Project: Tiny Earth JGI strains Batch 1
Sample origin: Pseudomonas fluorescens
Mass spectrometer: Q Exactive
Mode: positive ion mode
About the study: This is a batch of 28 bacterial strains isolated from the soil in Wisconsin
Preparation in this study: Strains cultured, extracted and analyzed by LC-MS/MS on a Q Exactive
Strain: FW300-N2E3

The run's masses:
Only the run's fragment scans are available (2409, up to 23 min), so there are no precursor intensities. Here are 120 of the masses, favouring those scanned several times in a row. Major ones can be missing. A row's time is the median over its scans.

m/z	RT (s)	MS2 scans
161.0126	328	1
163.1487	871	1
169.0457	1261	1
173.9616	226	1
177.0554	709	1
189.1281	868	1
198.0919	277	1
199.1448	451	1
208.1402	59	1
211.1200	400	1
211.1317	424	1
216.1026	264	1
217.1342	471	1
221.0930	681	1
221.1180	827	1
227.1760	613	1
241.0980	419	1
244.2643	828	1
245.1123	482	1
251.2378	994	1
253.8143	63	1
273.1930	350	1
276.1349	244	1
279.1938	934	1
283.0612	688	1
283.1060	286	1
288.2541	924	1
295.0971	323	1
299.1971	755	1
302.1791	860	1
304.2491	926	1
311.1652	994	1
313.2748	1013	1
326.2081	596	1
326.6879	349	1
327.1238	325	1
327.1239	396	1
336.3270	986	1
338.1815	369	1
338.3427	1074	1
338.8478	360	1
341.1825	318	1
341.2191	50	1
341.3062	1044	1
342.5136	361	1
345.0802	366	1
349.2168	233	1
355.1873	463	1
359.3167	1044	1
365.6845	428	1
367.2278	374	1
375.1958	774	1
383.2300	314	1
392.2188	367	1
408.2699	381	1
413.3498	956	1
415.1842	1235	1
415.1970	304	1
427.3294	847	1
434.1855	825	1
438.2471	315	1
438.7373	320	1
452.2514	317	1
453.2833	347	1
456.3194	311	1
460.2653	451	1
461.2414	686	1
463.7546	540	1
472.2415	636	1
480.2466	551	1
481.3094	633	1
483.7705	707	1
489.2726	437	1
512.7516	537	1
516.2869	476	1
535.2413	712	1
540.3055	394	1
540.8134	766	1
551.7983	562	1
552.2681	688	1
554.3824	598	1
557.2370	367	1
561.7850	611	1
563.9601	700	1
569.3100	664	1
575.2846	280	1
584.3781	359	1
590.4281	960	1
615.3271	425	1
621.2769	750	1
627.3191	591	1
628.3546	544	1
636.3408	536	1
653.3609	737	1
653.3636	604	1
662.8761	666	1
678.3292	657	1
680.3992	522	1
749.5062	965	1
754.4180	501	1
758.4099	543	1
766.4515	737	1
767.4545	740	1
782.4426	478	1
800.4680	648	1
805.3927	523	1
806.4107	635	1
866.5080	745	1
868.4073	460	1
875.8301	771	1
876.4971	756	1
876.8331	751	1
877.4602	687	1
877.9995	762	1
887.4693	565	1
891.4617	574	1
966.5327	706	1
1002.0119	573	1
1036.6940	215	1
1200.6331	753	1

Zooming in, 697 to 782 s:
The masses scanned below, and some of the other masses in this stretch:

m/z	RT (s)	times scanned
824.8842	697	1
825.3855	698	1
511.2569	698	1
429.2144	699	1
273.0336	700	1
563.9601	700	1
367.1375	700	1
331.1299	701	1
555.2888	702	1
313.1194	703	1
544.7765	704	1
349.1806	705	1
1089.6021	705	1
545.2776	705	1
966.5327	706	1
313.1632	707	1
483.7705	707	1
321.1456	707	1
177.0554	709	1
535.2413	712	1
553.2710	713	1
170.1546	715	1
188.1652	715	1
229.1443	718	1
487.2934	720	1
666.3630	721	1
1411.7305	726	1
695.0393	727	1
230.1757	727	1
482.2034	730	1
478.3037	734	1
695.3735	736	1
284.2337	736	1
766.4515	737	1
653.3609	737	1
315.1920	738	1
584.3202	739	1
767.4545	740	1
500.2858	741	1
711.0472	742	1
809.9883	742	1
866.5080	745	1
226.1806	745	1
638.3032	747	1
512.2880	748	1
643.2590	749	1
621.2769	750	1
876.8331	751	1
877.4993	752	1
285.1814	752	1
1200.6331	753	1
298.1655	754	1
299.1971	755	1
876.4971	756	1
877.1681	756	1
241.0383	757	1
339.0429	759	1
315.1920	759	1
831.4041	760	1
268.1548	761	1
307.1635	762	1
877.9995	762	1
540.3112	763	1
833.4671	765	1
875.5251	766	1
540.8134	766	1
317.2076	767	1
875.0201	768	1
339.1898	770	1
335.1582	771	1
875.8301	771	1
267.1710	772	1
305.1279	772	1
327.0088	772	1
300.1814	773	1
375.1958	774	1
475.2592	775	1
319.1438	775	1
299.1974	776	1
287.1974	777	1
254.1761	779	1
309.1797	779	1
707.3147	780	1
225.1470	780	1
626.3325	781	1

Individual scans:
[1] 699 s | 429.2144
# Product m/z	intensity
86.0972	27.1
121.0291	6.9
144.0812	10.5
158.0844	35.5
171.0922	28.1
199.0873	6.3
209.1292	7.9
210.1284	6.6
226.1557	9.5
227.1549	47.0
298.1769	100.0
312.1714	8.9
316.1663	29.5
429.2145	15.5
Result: Ion formula probably C22H29N4O5+. Estimated probability 0.84.
Assigned peaks: m/z 429.2145 precursor; m/z 316.1663 C17H22N3O3+ (loss of C5H7NO2); m/z 312.1714 C18H22N3O2+ (loss of C4H7NO3); m/z 298.1769 C14H24N3O4+ (loss of C8H5NO); m/z 227.1549 C15H19N2+; m/z 226.1557 C11H20N3O2+; m/z 210.1284 C15H16N+; m/z 209.1292 C11H17N2O2+; m/z 199.0873 C12H11N2O+; m/z 171.0922 C11H11N2+; m/z 158.0844 C10H10N2+•; m/z 144.0812 C10H10N+; m/z 121.0291 C7H5O2+; m/z 86.0972 C5H12N+

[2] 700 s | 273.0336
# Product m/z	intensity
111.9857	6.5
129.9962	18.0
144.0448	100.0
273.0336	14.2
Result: Ion formula C13H9N2O3S+; adduct and structure open. Estimated probability 1.00.
Assigned peaks: m/z 273.0336 precursor; m/z 144.0448 C9H6NO+ (loss of C4H3NO2S); m/z 129.9962 C4H4NO2S+ (loss of C9H5NO); m/z 111.9857 C4H2NOS+ (loss of C9H7NO2)

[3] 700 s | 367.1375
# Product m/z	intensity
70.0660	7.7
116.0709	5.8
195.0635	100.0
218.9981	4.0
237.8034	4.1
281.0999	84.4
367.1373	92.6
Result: Ion formula C16H24NaO8+; adduct and structure open. Estimated probability 0.96.
Assigned peaks: m/z 367.1373 precursor; m/z 281.0999 C12H18NaO6+ (loss of C4H6O2); m/z 195.0635 C8H12NaO4+ (loss of C8H12O4)

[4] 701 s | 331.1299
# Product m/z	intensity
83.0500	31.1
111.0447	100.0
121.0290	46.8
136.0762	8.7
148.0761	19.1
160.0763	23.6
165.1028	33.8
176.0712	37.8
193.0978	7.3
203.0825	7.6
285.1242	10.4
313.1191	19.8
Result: Ion C17H19N2O5+, likely [M+H]+ of C17H18N2O5; structure open. Estimated probability 0.95.
Assigned peaks: m/z 313.1191 C17H17N2O4+ (loss of H2O); m/z 285.1242 C16H17N2O3+ (loss of CH2O2); m/z 203.0825 C11H11N2O2+ (loss of C6H8O3); m/z 193.0978 C10H13N2O2+ (loss of C7H6O3); m/z 176.0712 C10H10NO2+ (loss of C7H9NO3); m/z 165.1028 C9H13N2O+ (loss of C8H6O4); m/z 160.0763 C10H10NO+ (loss of C7H9NO4); m/z 148.0761 C9H10NO+ (loss of C8H9NO4); m/z 136.0762 C8H10NO+ (loss of C9H9NO4); m/z 121.0290 C7H5O2+; m/z 111.0447 C6H7O2+; m/z 83.0500 C5H7O+

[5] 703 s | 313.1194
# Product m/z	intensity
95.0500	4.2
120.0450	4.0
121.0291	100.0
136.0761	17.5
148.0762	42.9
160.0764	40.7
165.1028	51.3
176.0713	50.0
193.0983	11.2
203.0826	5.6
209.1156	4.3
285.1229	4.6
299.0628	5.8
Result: Comes out with scan 4, and together they fit one molecule, C17H18N2O5, as [M+H]+ there and [M+H-H2O]+ here. The ion is then C17H17N2O4+.
Assigned peaks: m/z 203.0826 C11H11N2O2+ (loss of C6H6O2); m/z 193.0983 C10H13N2O2+ (loss of C7H4O2); m/z 176.0713 C10H10NO2+ (loss of C7H7NO2); m/z 165.1028 C9H13N2O+ (loss of C8H4O3); m/z 160.0764 C10H10NO+ (loss of C7H7NO3); m/z 148.0762 C9H10NO+ (loss of C8H7NO3); m/z 136.0761 C8H10NO+ (loss of C9H7NO3); m/z 121.0291 C7H5O2+ (loss of C10H12N2O2); m/z 120.0450 C7H6NO+ (loss of C10H11NO3); m/z 95.0500 C6H7O+

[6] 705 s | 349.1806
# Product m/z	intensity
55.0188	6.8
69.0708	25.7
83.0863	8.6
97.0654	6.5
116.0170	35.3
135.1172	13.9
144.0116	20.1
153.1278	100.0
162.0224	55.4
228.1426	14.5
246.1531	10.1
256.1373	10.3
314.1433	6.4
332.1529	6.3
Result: Ion C15H29N2O5S+, likely [M+H]+ of C15H28N2O5S; structure open. Estimated probability 0.76. Class: Carboxylic acids and derivatives.
Assigned peaks: m/z 332.1529 C15H26NO5S+ (loss of NH3); m/z 314.1433 C15H24NO4S+ (loss of H2O + NH3); m/z 256.1373 C13H22NO2S+ (loss of C2H7NO3); m/z 246.1531 C12H24NO2S+ (loss of C3H5NO3); m/z 228.1426 C12H22NOS+ (loss of C3H7NO4); m/z 162.0224 C5H8NO3S+ (loss of C10H21NO2); m/z 153.1278 C10H17O+ (loss of C5H12N2O4S); m/z 144.0116 C5H6NO2S+; m/z 135.1172 C10H15+; m/z 116.0170 C4H6NOS+; m/z 97.0654 C6H9O+; m/z 83.0863 C6H11+; m/z 69.0708 C5H9+; m/z 55.0188 C3H3O+

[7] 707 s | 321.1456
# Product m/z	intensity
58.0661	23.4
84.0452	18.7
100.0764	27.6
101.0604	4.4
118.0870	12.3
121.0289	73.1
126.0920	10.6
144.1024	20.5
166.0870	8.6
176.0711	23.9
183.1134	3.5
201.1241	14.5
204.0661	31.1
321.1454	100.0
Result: Ion formula C16H21N2O5+; adduct and structure open. Estimated probability 0.95.
Candidates for C16H20N2O5 [M+H]+, with the chance of each: 0.13 CC1OC(c2ccccc2O)=NC1C(=O)NCCCCC(=O)O (in silico); 0.87 something else
Assigned peaks: m/z 321.1454 precursor; m/z 204.0661 C11H10NO3+ (loss of C5H11NO2); m/z 201.1241 C9H17N2O3+ (loss of C7H4O2); m/z 183.1134 C9H15N2O2+ (loss of C7H6O3); m/z 176.0711 C10H10NO2+ (loss of C6H11NO3); m/z 166.0870 C9H12NO2+ (loss of C7H9NO3); m/z 144.1024 C7H14NO2+ (loss of C9H7NO3); m/z 126.0920 C7H12NO+ (loss of C9H9NO4); m/z 121.0289 C7H5O2+; m/z 118.0870 C5H12NO2+; m/z 101.0604 C5H9O2+; m/z 100.0764 C5H10NO+; m/z 84.0452 C4H6NO+; m/z 58.0661 C3H8N+

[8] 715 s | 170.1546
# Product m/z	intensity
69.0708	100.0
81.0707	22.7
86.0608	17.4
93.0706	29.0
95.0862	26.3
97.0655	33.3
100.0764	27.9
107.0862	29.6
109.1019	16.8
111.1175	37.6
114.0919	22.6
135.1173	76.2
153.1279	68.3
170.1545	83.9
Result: Ion formula C10H20NO+; adduct and structure open. Estimated probability 1.00.
Assigned peaks: m/z 170.1545 precursor; m/z 153.1279 C10H17O+ (loss of NH3); m/z 135.1173 C10H15+ (loss of H2O + NH3); m/z 114.0919 C6H12NO+ (loss of C4H8); m/z 111.1175 C8H15+ (loss of C2H5NO); m/z 109.1019 C8H13+ (loss of C2H7NO); m/z 107.0862 C8H11+; m/z 100.0764 C5H10NO+ (loss of C5H10); m/z 97.0655 C6H9O+ (loss of C4H11N); m/z 95.0862 C7H11+ (loss of C3H9NO); m/z 93.0706 C7H9+; m/z 86.0608 C4H8NO+ (loss of C6H12); m/z 81.0707 C6H9+ (loss of C4H11NO); m/z 69.0708 C5H9+ (loss of C5H11NO)

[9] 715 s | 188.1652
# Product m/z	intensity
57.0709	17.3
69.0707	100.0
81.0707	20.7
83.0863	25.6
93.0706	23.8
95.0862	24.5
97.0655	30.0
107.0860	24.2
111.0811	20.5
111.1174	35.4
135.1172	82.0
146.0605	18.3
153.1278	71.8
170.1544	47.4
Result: Ion formula C10H22NO2+; adduct and structure open. Estimated probability 1.00.
Assigned peaks: m/z 170.1544 C10H20NO+ (loss of H2O); m/z 153.1278 C10H17O+ (loss of H2O + NH3); m/z 135.1172 C10H15+ (loss of 2 H2O + NH3); m/z 111.1174 C8H15+ (loss of C2H7NO2); m/z 111.0811 C7H11O+; m/z 107.0860 C8H11+; m/z 97.0655 C6H9O+; m/z 95.0862 C7H11+; m/z 93.0706 C7H9+; m/z 83.0863 C6H11+ (loss of C4H11NO2); m/z 81.0707 C6H9+; m/z 69.0707 C5H9+ (loss of C5H13NO2); m/z 57.0709 C4H9+ (loss of C6H13NO2)

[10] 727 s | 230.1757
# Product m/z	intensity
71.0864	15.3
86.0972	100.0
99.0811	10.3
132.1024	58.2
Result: Ion C12H24NO3+, likely [M+H]+ of C12H23NO3; structure open. Estimated probability 0.98. Class: Carboxylic acids and derivatives.
Assigned peaks: m/z 132.1024 C6H14NO2+ (loss of C6H10O); m/z 99.0811 C6H11O+ (loss of C6H13NO2); m/z 86.0972 C5H12N+ (loss of C7H12O3); m/z 71.0864 C5H11+ (loss of C7H13NO3)

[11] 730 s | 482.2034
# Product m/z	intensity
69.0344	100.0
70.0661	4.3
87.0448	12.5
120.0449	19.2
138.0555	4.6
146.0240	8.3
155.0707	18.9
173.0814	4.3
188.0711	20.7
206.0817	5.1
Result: Ion formula C23H32NO10+; adduct and structure open. Estimated probability 0.95.
Assigned peaks: m/z 206.0817 C11H12NO3+; m/z 188.0711 C11H10NO2+; m/z 173.0814 C8H13O4+; m/z 155.0707 C8H11O3+; m/z 138.0555 C7H8NO2+; m/z 120.0449 C7H6NO+; m/z 87.0448 C4H7O2+; m/z 70.0661 C4H8N+; m/z 69.0344 C4H5O+

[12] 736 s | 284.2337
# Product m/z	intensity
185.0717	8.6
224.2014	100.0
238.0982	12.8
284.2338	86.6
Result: Formula candidates: C15H30N3O2+, score 0.26.

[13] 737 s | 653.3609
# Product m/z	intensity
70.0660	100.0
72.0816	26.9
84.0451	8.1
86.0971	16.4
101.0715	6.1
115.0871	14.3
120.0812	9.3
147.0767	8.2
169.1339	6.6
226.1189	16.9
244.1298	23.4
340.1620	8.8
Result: Ion formula probably C29H49N8O9+. Estimated probability 0.81.
Assigned peaks: m/z 244.1298 C10H18N3O4+; m/z 226.1189 C10H16N3O3+; m/z 169.1339 C9H17N2O+; m/z 147.0767 C5H11N2O3+; m/z 120.0812 C8H10N+; m/z 115.0871 C5H11N2O+; m/z 101.0715 C4H9N2O+; m/z 86.0971 C5H12N+; m/z 84.0451 C4H6NO+; m/z 72.0816 C4H10N+; m/z 70.0660 C4H8N+

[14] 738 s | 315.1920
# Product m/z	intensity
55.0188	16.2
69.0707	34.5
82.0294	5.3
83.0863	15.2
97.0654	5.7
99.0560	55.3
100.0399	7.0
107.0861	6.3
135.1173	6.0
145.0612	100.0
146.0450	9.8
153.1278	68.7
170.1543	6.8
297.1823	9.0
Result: Formula only (level 4): C15H26N2O5, [M+H]+.
Assigned peaks: m/z 297.1823 C15H25N2O4+ (loss of H2O); m/z 170.1543 C10H20NO+ (loss of C5H7NO4); m/z 153.1278 C10H17O+ (loss of C5H10N2O4); m/z 146.0450 C5H8NO4+ (loss of C10H19NO); m/z 145.0612 C5H9N2O3+ (loss of C10H18O2); m/z 135.1173 C10H15+ (loss of C5H12N2O5); m/z 107.0861 C8H11+; m/z 100.0399 C4H6NO2+; m/z 99.0560 C4H7N2O+; m/z 97.0654 C6H9O+; m/z 83.0863 C6H11+; m/z 82.0294 C4H4NO+; m/z 69.0707 C5H9+; m/z 55.0188 C3H3O+

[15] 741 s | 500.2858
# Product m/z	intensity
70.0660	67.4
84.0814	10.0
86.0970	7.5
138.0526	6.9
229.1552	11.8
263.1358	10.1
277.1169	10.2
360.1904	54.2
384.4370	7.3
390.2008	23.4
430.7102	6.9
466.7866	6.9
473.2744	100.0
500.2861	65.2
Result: Neutral losses: HCN to 473.2744. Small ions: 86.0970 C5H12N+, 84.0814 C5H10N+.

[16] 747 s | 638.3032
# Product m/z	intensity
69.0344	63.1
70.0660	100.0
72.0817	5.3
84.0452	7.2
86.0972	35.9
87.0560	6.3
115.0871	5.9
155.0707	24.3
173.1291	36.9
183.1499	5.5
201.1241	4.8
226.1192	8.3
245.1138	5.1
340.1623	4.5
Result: Ion formula C28H48NO15+; adduct and structure open. Another ion of the same compound would help confirm this. Estimated probability 0.96.
Assigned peaks: m/z 340.1623 C13H26NO9+; m/z 155.0707 C8H11O3+; m/z 69.0344 C4H5O+

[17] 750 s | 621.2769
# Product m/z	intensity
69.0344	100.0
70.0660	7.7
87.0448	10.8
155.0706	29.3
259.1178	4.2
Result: [M+H]+ of C28H44O15, probably CC(O)CC(=O)OC(C)CC(=O)OC(C)CC(=O)OC(C)CC(=O)OC(C)CC(=O)OC(C)CC(=O)OC(C)CC(=O)O. Estimated probability 0.75. Class: Carboxylic acids and derivatives.
Candidates for C28H44O15 [M+H]+, with the chance of each: 0.75 CC(O)CC(=O)OC(C)CC(=O)OC(C)CC(=O)OC(C)CC(=O)OC(C)CC(=O)OC(C)CC(=O)OC(C)CC(=O)O; 0.25 something else
Assigned peaks: m/z 259.1178 C12H19O6+; m/z 155.0706 C8H11O3+; m/z 87.0448 C4H7O2+; m/z 69.0344 C4H5O+

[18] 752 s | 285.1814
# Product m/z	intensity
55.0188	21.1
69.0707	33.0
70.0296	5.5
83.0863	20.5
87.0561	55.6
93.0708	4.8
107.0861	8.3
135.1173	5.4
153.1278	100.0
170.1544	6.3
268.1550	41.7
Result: Ion C14H25N2O4+, likely [M+H]+ of C14H24N2O4; structure open. Estimated probability 0.76.
Assigned peaks: m/z 268.1550 C14H22NO4+ (loss of NH3); m/z 170.1544 C10H20NO+ (loss of C4H5NO3); m/z 153.1278 C10H17O+ (loss of C4H8N2O3); m/z 135.1173 C10H15+ (loss of C4H10N2O4); m/z 107.0861 C8H11+ (loss of C6H14N2O4); m/z 93.0708 C7H9+ (loss of C7H16N2O4); m/z 87.0561 C3H7N2O+ (loss of C11H18O3); m/z 83.0863 C6H11+; m/z 70.0296 C3H4NO+; m/z 69.0707 C5H9+; m/z 55.0188 C3H3O+

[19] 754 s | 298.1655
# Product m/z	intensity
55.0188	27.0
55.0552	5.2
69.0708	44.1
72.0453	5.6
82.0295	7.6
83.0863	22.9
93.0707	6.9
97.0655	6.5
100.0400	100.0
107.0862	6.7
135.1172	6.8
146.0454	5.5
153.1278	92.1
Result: Ion formula probably C15H24NO5+. Estimated probability 0.90.
Assigned peaks: m/z 153.1278 C10H17O+ (loss of C5H7NO4); m/z 146.0454 C5H8NO4+ (loss of C10H16O); m/z 135.1172 C10H15+ (loss of C5H9NO5); m/z 107.0862 C8H11+ (loss of C7H13NO5); m/z 100.0400 C4H6NO2+ (loss of C11H18O3); m/z 97.0655 C6H9O+; m/z 93.0707 C7H9+; m/z 83.0863 C6H11+; m/z 82.0295 C4H4NO+; m/z 72.0453 C3H6NO+; m/z 69.0708 C5H9+; m/z 55.0552 C4H7+; m/z 55.0188 C3H3O+

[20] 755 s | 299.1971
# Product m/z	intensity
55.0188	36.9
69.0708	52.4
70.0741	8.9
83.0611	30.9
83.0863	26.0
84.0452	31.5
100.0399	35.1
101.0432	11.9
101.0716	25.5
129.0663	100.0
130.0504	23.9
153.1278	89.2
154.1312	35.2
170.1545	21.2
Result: Ion C15H27N2O4+, likely [M+H]+ of C15H26N2O4; structure open. Estimated probability 0.81. Class: Carboxylic acids and derivatives.
Assigned peaks: m/z 170.1545 C10H20NO+ (loss of C5H7NO3); m/z 153.1278 C10H17O+ (loss of C5H10N2O3); m/z 130.0504 C5H8NO3+ (loss of C10H19NO); m/z 129.0663 C5H9N2O2+ (loss of C10H18O2); m/z 101.0716 C4H9N2O+ (loss of C11H18O3); m/z 100.0399 C4H6NO2+ (loss of C11H21NO2); m/z 84.0452 C4H6NO+; m/z 83.0863 C6H11+; m/z 83.0611 C4H7N2+; m/z 69.0708 C5H9+; m/z 55.0188 C3H3O+

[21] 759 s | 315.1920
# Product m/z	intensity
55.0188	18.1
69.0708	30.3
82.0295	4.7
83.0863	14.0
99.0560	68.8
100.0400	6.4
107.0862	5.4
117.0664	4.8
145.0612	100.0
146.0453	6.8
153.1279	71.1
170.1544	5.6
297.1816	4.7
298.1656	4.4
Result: Level 3: related to the [M+H]+ ion of 3-hydroxydecanoyl asparagine, CCCCCCCC(O)CC(=O)NC(CC(N)=O)C(=O)O, with +C (+12.0000 Da). Formula C15H26N2O5, [M+H]+. Treat the relationship as a lead only.
Assigned peaks: m/z 298.1656 C15H24NO5+ (loss of NH3); m/z 297.1816 C15H25N2O4+ (loss of H2O); m/z 170.1544 C10H20NO+ (loss of C5H7NO4); m/z 153.1279 C10H17O+ (loss of C5H10N2O4); m/z 145.0612 C5H9N2O3+ (loss of C10H18O2); m/z 107.0862 C8H11+; m/z 100.0400 C4H6NO2+; m/z 99.0560 C4H7N2O+; m/z 83.0863 C6H11+; m/z 82.0295 C4H4NO+; m/z 69.0708 C5H9+

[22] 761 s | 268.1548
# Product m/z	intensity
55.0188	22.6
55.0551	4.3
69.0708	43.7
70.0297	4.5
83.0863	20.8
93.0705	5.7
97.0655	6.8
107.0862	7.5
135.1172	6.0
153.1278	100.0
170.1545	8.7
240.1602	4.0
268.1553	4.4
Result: Ion formula C14H22NO4+; adduct and structure open. Estimated probability 0.97. Class: Carboxylic acids and derivatives.
Assigned peaks: m/z 268.1553 precursor; m/z 240.1602 C13H22NO3+ (loss of CO); m/z 170.1545 C10H20NO+ (loss of C4H2O3); m/z 153.1278 C10H17O+ (loss of C4H5NO3); m/z 135.1172 C10H15+ (loss of C4H7NO4); m/z 107.0862 C8H11+ (loss of C6H11NO4); m/z 97.0655 C6H9O+ (loss of C8H13NO3); m/z 93.0705 C7H9+ (loss of C7H13NO4); m/z 83.0863 C6H11+ (loss of C8H11NO4); m/z 70.0297 C3H4NO+ (loss of C11H18O3); m/z 69.0708 C5H9+ (loss of C9H13NO4); m/z 55.0551 C4H7+; m/z 55.0188 C3H3O+

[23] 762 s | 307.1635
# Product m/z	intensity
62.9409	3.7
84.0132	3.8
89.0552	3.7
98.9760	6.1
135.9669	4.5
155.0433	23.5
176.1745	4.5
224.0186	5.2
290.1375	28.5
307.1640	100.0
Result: Ion formula probably C14H24N2NaO4+. Estimated probability 0.79.
Assigned peaks: m/z 307.1640 precursor; m/z 290.1375 C14H21NNaO4+ (loss of NH3); m/z 155.0433 C4H8N2NaO3+ (loss of C10H16O)

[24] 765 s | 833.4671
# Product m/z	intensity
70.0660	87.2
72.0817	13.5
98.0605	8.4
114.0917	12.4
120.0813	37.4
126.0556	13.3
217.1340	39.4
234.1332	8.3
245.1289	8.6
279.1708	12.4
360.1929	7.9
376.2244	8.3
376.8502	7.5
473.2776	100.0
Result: Small ions: 126.0556 C6H8NO2+, 120.0813 C8H10N+, 114.0917 C6H12NO+, 98.0605 C5H8NO+. Commonly read as 120.0813 (phenylalanine immonium), though other structures fit.

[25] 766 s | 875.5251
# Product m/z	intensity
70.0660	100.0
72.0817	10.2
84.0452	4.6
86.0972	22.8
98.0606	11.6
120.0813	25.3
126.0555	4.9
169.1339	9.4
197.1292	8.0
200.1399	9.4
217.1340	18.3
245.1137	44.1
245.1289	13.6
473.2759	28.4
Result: Small ions: 169.1339 C9H17N2O+, 120.0813 C8H10N+, 98.0606 C5H8NO+, 86.0972 C5H12N+. Commonly read as 120.0813 (phenylalanine immonium), 86.0972 (leucine or isoleucine immonium), though other structures fit.

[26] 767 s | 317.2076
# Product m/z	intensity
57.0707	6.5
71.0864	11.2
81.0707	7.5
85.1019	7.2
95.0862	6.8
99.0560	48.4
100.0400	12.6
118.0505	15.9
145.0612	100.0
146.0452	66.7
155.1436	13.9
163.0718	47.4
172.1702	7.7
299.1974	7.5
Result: Ion C15H29N2O5+, likely [M+H]+ of C15H28N2O5; structure open. Estimated probability 0.97. Class: Carboxylic acids and derivatives.
Candidates for C15H28N2O5 [M+H]+, with the chance of each: 0.15 CCCCCCCCCC(=O)NC(CC(O)C(N)=O)C(=O)O (in silico); 0.85 something else
Assigned peaks: m/z 299.1974 C15H27N2O4+ (loss of H2O); m/z 172.1702 C10H22NO+ (loss of C5H7NO4); m/z 163.0718 C5H11N2O4+ (loss of C10H18O); m/z 155.1436 C10H19O+ (loss of C5H10N2O4); m/z 146.0452 C5H8NO4+ (loss of C10H21NO); m/z 145.0612 C5H9N2O3+ (loss of C10H20O2); m/z 118.0505 C4H8NO3+ (loss of C11H21NO2); m/z 100.0400 C4H6NO2+; m/z 99.0560 C4H7N2O+; m/z 95.0862 C7H11+; m/z 85.1019 C6H13+; m/z 81.0707 C6H9+; m/z 71.0864 C5H11+; m/z 57.0707 C4H9+

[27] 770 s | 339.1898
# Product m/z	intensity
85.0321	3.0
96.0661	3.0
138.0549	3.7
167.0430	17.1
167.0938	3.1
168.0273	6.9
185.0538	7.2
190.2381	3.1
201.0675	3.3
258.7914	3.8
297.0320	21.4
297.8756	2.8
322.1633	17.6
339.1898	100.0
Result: Comes out with scan 26, and together they fit one molecule, C15H28N2O5, as [M+H]+ there and [M+Na]+ here. That would make the ion C15H28N2NaO5+.
Candidates for C15H28N2O5 [M+Na]+, with the chance of each: 0.15 CCCCCCCCCC(=O)NC(C(=O)O)C(O)CC(N)=O (in silico); 0.04 CCCCCCCCCC(=O)NC(CC(O)C(N)=O)C(=O)O (in silico); 0.81 something else
Assigned peaks: m/z 339.1898 precursor; m/z 322.1633 C15H25NNaO5+ (loss of NH3); m/z 185.0538 C5H10N2NaO4+ (loss of C10H18O); m/z 168.0273 C5H7NNaO4+ (loss of C10H21NO); m/z 167.0938 C9H13NO2+•; m/z 167.0430 C5H8N2NaO3+ (loss of C10H20O2); m/z 138.0549 C7H8NO2+

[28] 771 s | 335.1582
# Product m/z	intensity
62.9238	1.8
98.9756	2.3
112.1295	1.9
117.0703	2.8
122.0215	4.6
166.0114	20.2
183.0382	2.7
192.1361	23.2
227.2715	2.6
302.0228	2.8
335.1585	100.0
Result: Ion formula probably C15H24N2NaO5+. Another ion of the same compound would help confirm this. Estimated probability 0.58.
Assigned peaks: m/z 335.1585 precursor; m/z 192.1361 C10H19NNaO+ (loss of C5H5NO4); m/z 183.0382 C5H8N2NaO4+ (loss of C10H16O); m/z 166.0114 C5H5NNaO4+ (loss of C10H19NO); m/z 122.0215 C4H5NNaO2+; m/z 117.0703 C9H9+

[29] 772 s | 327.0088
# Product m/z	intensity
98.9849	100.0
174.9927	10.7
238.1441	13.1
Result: Ion formula probably C9H19Cl3O4P+.

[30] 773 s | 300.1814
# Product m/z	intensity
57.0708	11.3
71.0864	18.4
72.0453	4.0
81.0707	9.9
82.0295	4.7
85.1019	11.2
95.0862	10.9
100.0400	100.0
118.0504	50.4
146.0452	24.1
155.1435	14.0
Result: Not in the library, but it fragments like C10-homoserine lactone (CCCCCCCCCC(=O)NC1CCOC1=O) offset by +43.9898 = +CO2. Likely C15H25NO5, observed as [M+H]+. The link is tentative.
Assigned peaks: m/z 155.1435 C10H19O+ (loss of C5H7NO4); m/z 146.0452 C5H8NO4+ (loss of C10H18O); m/z 118.0504 C4H8NO3+ (loss of C11H18O2); m/z 100.0400 C4H6NO2+; m/z 95.0862 C7H11+; m/z 85.1019 C6H13+; m/z 81.0707 C6H9+; m/z 71.0864 C5H11+; m/z 57.0708 C4H9+

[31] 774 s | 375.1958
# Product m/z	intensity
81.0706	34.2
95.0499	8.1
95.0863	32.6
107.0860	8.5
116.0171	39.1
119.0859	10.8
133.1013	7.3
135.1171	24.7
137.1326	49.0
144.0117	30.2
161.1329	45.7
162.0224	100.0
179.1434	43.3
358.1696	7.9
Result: Ion formula probably C17H31N2O5S+. Estimated probability 0.62.
Assigned peaks: m/z 358.1696 C17H28NO5S+ (loss of NH3); m/z 179.1434 C12H19O+ (loss of C5H12N2O4S); m/z 162.0224 C5H8NO3S+; m/z 161.1329 C12H17+; m/z 144.0117 C5H6NO2S+; m/z 137.1326 C10H17+; m/z 135.1171 C10H15+; m/z 133.1013 C10H13+; m/z 119.0859 C9H11+; m/z 116.0171 C4H6NOS+; m/z 107.0860 C8H11+; m/z 95.0863 C7H11+; m/z 95.0499 C6H7O+; m/z 81.0706 C6H9+

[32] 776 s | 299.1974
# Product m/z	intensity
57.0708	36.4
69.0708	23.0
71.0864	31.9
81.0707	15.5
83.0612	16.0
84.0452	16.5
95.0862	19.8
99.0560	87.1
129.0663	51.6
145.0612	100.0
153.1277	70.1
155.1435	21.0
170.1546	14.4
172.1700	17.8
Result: Ion formula C15H27N2O4+; adduct and structure open. Estimated probability 0.99. Class: Carboxylic acids and derivatives.
Assigned peaks: m/z 172.1700 C10H22NO+ (loss of C5H5NO3); m/z 170.1546 C10H20NO+ (loss of C5H7NO3); m/z 155.1435 C10H19O+ (loss of C5H8N2O3); m/z 153.1277 C10H17O+ (loss of C5H10N2O3); m/z 145.0612 C5H9N2O3+ (loss of C10H18O); m/z 129.0663 C5H9N2O2+ (loss of C10H18O2); m/z 99.0560 C4H7N2O+; m/z 95.0862 C7H11+; m/z 84.0452 C4H6NO+; m/z 83.0612 C4H7N2+; m/z 81.0707 C6H9+; m/z 71.0864 C5H11+; m/z 69.0708 C5H9+; m/z 57.0708 C4H9+

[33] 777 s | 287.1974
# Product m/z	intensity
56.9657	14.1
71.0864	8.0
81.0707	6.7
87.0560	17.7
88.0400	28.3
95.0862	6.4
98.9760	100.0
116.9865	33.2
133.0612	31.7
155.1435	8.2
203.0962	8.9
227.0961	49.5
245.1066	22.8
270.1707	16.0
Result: Ion C14H27N2O4+, likely [M+H]+ of C14H26N2O4; structure open. Much of the strong signal is not assigned to this ion.

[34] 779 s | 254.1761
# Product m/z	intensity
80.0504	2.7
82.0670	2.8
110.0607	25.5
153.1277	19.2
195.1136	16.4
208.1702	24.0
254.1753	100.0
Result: Ion formula C14H24NO3+; adduct and structure open. Estimated probability 0.94.
Candidates for C14H23NO3 [M+H]+, with the chance of each: 0.14 Myxofacycline B, CCCCCCCc1cc(CCCC(=O)O)no1; 0.86 something else
Assigned peaks: m/z 254.1753 precursor; m/z 208.1702 C13H22NO+ (loss of CH2O2); m/z 153.1277 C10H17O+ (loss of C4H7NO2); m/z 110.0607 C6H8NO+ (loss of C8H16O2); m/z 80.0504 C5H6N+ (loss of C9H18O3)

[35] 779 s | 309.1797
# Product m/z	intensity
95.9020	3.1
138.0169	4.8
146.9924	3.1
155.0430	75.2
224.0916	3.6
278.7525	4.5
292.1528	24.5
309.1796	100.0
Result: Appears at about the same time as scan 33, and the two masses fit one molecule, C14H26N2O4, as [M+H]+ there and [M+Na]+ here. That would make the ion C14H26N2NaO4+.
Assigned peaks: m/z 309.1796 precursor; m/z 292.1528 C14H23NNaO4+ (loss of NH3); m/z 155.0430 C4H8N2NaO3+ (loss of C10H18O); m/z 138.0169 C4H5NNaO3+ (loss of C10H21NO)

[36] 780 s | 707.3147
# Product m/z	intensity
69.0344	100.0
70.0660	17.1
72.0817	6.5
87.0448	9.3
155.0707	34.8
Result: Small ions: 155.0707 C8H11O3+, 87.0448 C4H7O2+.

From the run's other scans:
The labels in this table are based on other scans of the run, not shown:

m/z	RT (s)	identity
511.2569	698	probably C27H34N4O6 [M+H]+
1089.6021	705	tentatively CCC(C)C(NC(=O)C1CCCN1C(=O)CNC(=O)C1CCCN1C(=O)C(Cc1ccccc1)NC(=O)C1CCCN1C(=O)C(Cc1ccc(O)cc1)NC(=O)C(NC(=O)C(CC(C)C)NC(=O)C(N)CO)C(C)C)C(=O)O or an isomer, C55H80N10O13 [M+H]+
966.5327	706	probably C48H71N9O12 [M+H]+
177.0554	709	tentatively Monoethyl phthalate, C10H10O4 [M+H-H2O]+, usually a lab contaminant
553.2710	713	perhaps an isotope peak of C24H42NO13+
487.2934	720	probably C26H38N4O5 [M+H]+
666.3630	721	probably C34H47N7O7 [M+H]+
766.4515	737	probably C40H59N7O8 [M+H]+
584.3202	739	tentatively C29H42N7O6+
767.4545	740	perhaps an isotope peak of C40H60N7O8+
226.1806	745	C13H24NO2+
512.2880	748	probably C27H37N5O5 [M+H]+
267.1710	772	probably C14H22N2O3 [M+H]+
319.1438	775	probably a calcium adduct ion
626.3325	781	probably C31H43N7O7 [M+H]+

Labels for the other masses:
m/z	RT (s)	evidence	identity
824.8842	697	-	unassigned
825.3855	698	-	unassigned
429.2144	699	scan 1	tentatively C22H29N4O5+
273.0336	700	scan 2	C13H9N2O3S+
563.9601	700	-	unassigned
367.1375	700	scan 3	C16H24NaO8+
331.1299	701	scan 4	probably C17H18N2O5 [M+H]+
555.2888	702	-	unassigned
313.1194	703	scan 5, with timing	probably [M+H-H2O]+ of the molecule that gives 331.1299 (C17H18N2O5)
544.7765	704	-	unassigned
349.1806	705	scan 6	probably C15H28N2O5S [M+H]+
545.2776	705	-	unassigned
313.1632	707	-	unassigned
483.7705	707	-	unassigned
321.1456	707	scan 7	C16H21N2O5+
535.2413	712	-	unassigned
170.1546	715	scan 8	C10H20NO+
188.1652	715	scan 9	C10H22NO2+
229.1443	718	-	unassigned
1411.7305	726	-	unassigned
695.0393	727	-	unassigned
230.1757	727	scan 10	probably C12H23NO3 [M+H]+
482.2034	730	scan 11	C23H32NO10+
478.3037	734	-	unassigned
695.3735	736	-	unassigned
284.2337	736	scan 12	unassigned
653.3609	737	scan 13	tentatively C29H49N8O9+
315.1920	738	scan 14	probably C15H26N2O5 [M+H]+
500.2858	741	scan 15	unassigned
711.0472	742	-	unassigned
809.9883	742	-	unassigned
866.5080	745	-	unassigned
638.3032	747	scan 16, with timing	probably [M+NH4]+ of the molecule that gives 621.2769 (C28H44O15), usually a lab contaminant
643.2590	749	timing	probably [M+Na]+ of the molecule that gives 621.2769 (C28H44O15), usually a lab contaminant
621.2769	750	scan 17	likely CC(O)CC(=O)OC(C)CC(=O)OC(C)CC(=O)OC(C)CC(=O)OC(C)CC(=O)OC(C)CC(=O)OC(C)CC(=O)O, C28H44O15 [M+H]+, usually a lab contaminant
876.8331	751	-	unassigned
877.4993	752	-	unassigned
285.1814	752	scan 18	probably C14H24N2O4 [M+H]+
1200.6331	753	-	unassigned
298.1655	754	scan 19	tentatively C15H24NO5+
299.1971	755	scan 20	probably C15H26N2O4 [M+H]+
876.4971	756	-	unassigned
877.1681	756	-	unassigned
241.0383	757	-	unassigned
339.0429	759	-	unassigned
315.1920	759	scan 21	probably C15H26N2O5 [M+H]+
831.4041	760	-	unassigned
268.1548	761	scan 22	C14H22NO4+
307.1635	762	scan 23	tentatively C14H24N2NaO4+
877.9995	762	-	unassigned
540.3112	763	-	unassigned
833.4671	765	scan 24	unassigned
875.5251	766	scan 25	unassigned
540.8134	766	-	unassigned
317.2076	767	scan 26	probably C15H28N2O5 [M+H]+
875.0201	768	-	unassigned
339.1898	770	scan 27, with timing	probably [M+Na]+ of the molecule that gives 317.2076 (C15H28N2O5)
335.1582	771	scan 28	tentatively C15H24N2NaO5+
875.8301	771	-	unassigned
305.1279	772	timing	probably [M+K]+ of the molecule that gives 267.1710 (C14H22N2O3)
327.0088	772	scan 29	tentatively C9H19Cl3O4P+
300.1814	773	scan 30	probably C15H25NO5 [M+H]+
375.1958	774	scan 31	tentatively C17H31N2O5S+
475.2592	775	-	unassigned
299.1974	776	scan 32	C15H27N2O4+
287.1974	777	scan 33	probably C14H26N2O4 [M+H]+ (the spectrum may be mixed)
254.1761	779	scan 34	C14H24NO3+
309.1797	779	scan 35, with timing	probably [M+Na]+ of the molecule that gives 287.1974 (C14H26N2O4)
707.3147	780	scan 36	unassigned
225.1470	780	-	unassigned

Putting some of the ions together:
- At 701 s, 2 masses probably come from one molecule, C17H18N2O5: 331.1299 [M+H]+ and 313.1194 [M+H-H2O]+.
- At 750 s, 3 masses probably come from one molecule, likely CC(O)CC(=O)OC(C)CC(=O)OC(C)CC(=O)OC(C)CC(=O)OC(C)CC(=O)OC(C)CC(=O)OC(C)CC(=O)O (C28H44O15), usually a lab contaminant: 621.2769 [M+H]+, 643.2590 [M+Na]+ and 638.3032 [M+NH4]+.
- At 767 s, 2 masses probably come from one molecule, C15H28N2O5: 317.2076 [M+H]+ and 339.1898 [M+Na]+.
- At 772 s, 2 masses probably come from one molecule, C14H22N2O3: 267.1710 [M+H]+ and 305.1279 [M+K]+.
- At 777 s, 2 masses probably come from one molecule, C14H26N2O4: 287.1974 [M+H]+ and 309.1797 [M+Na]+.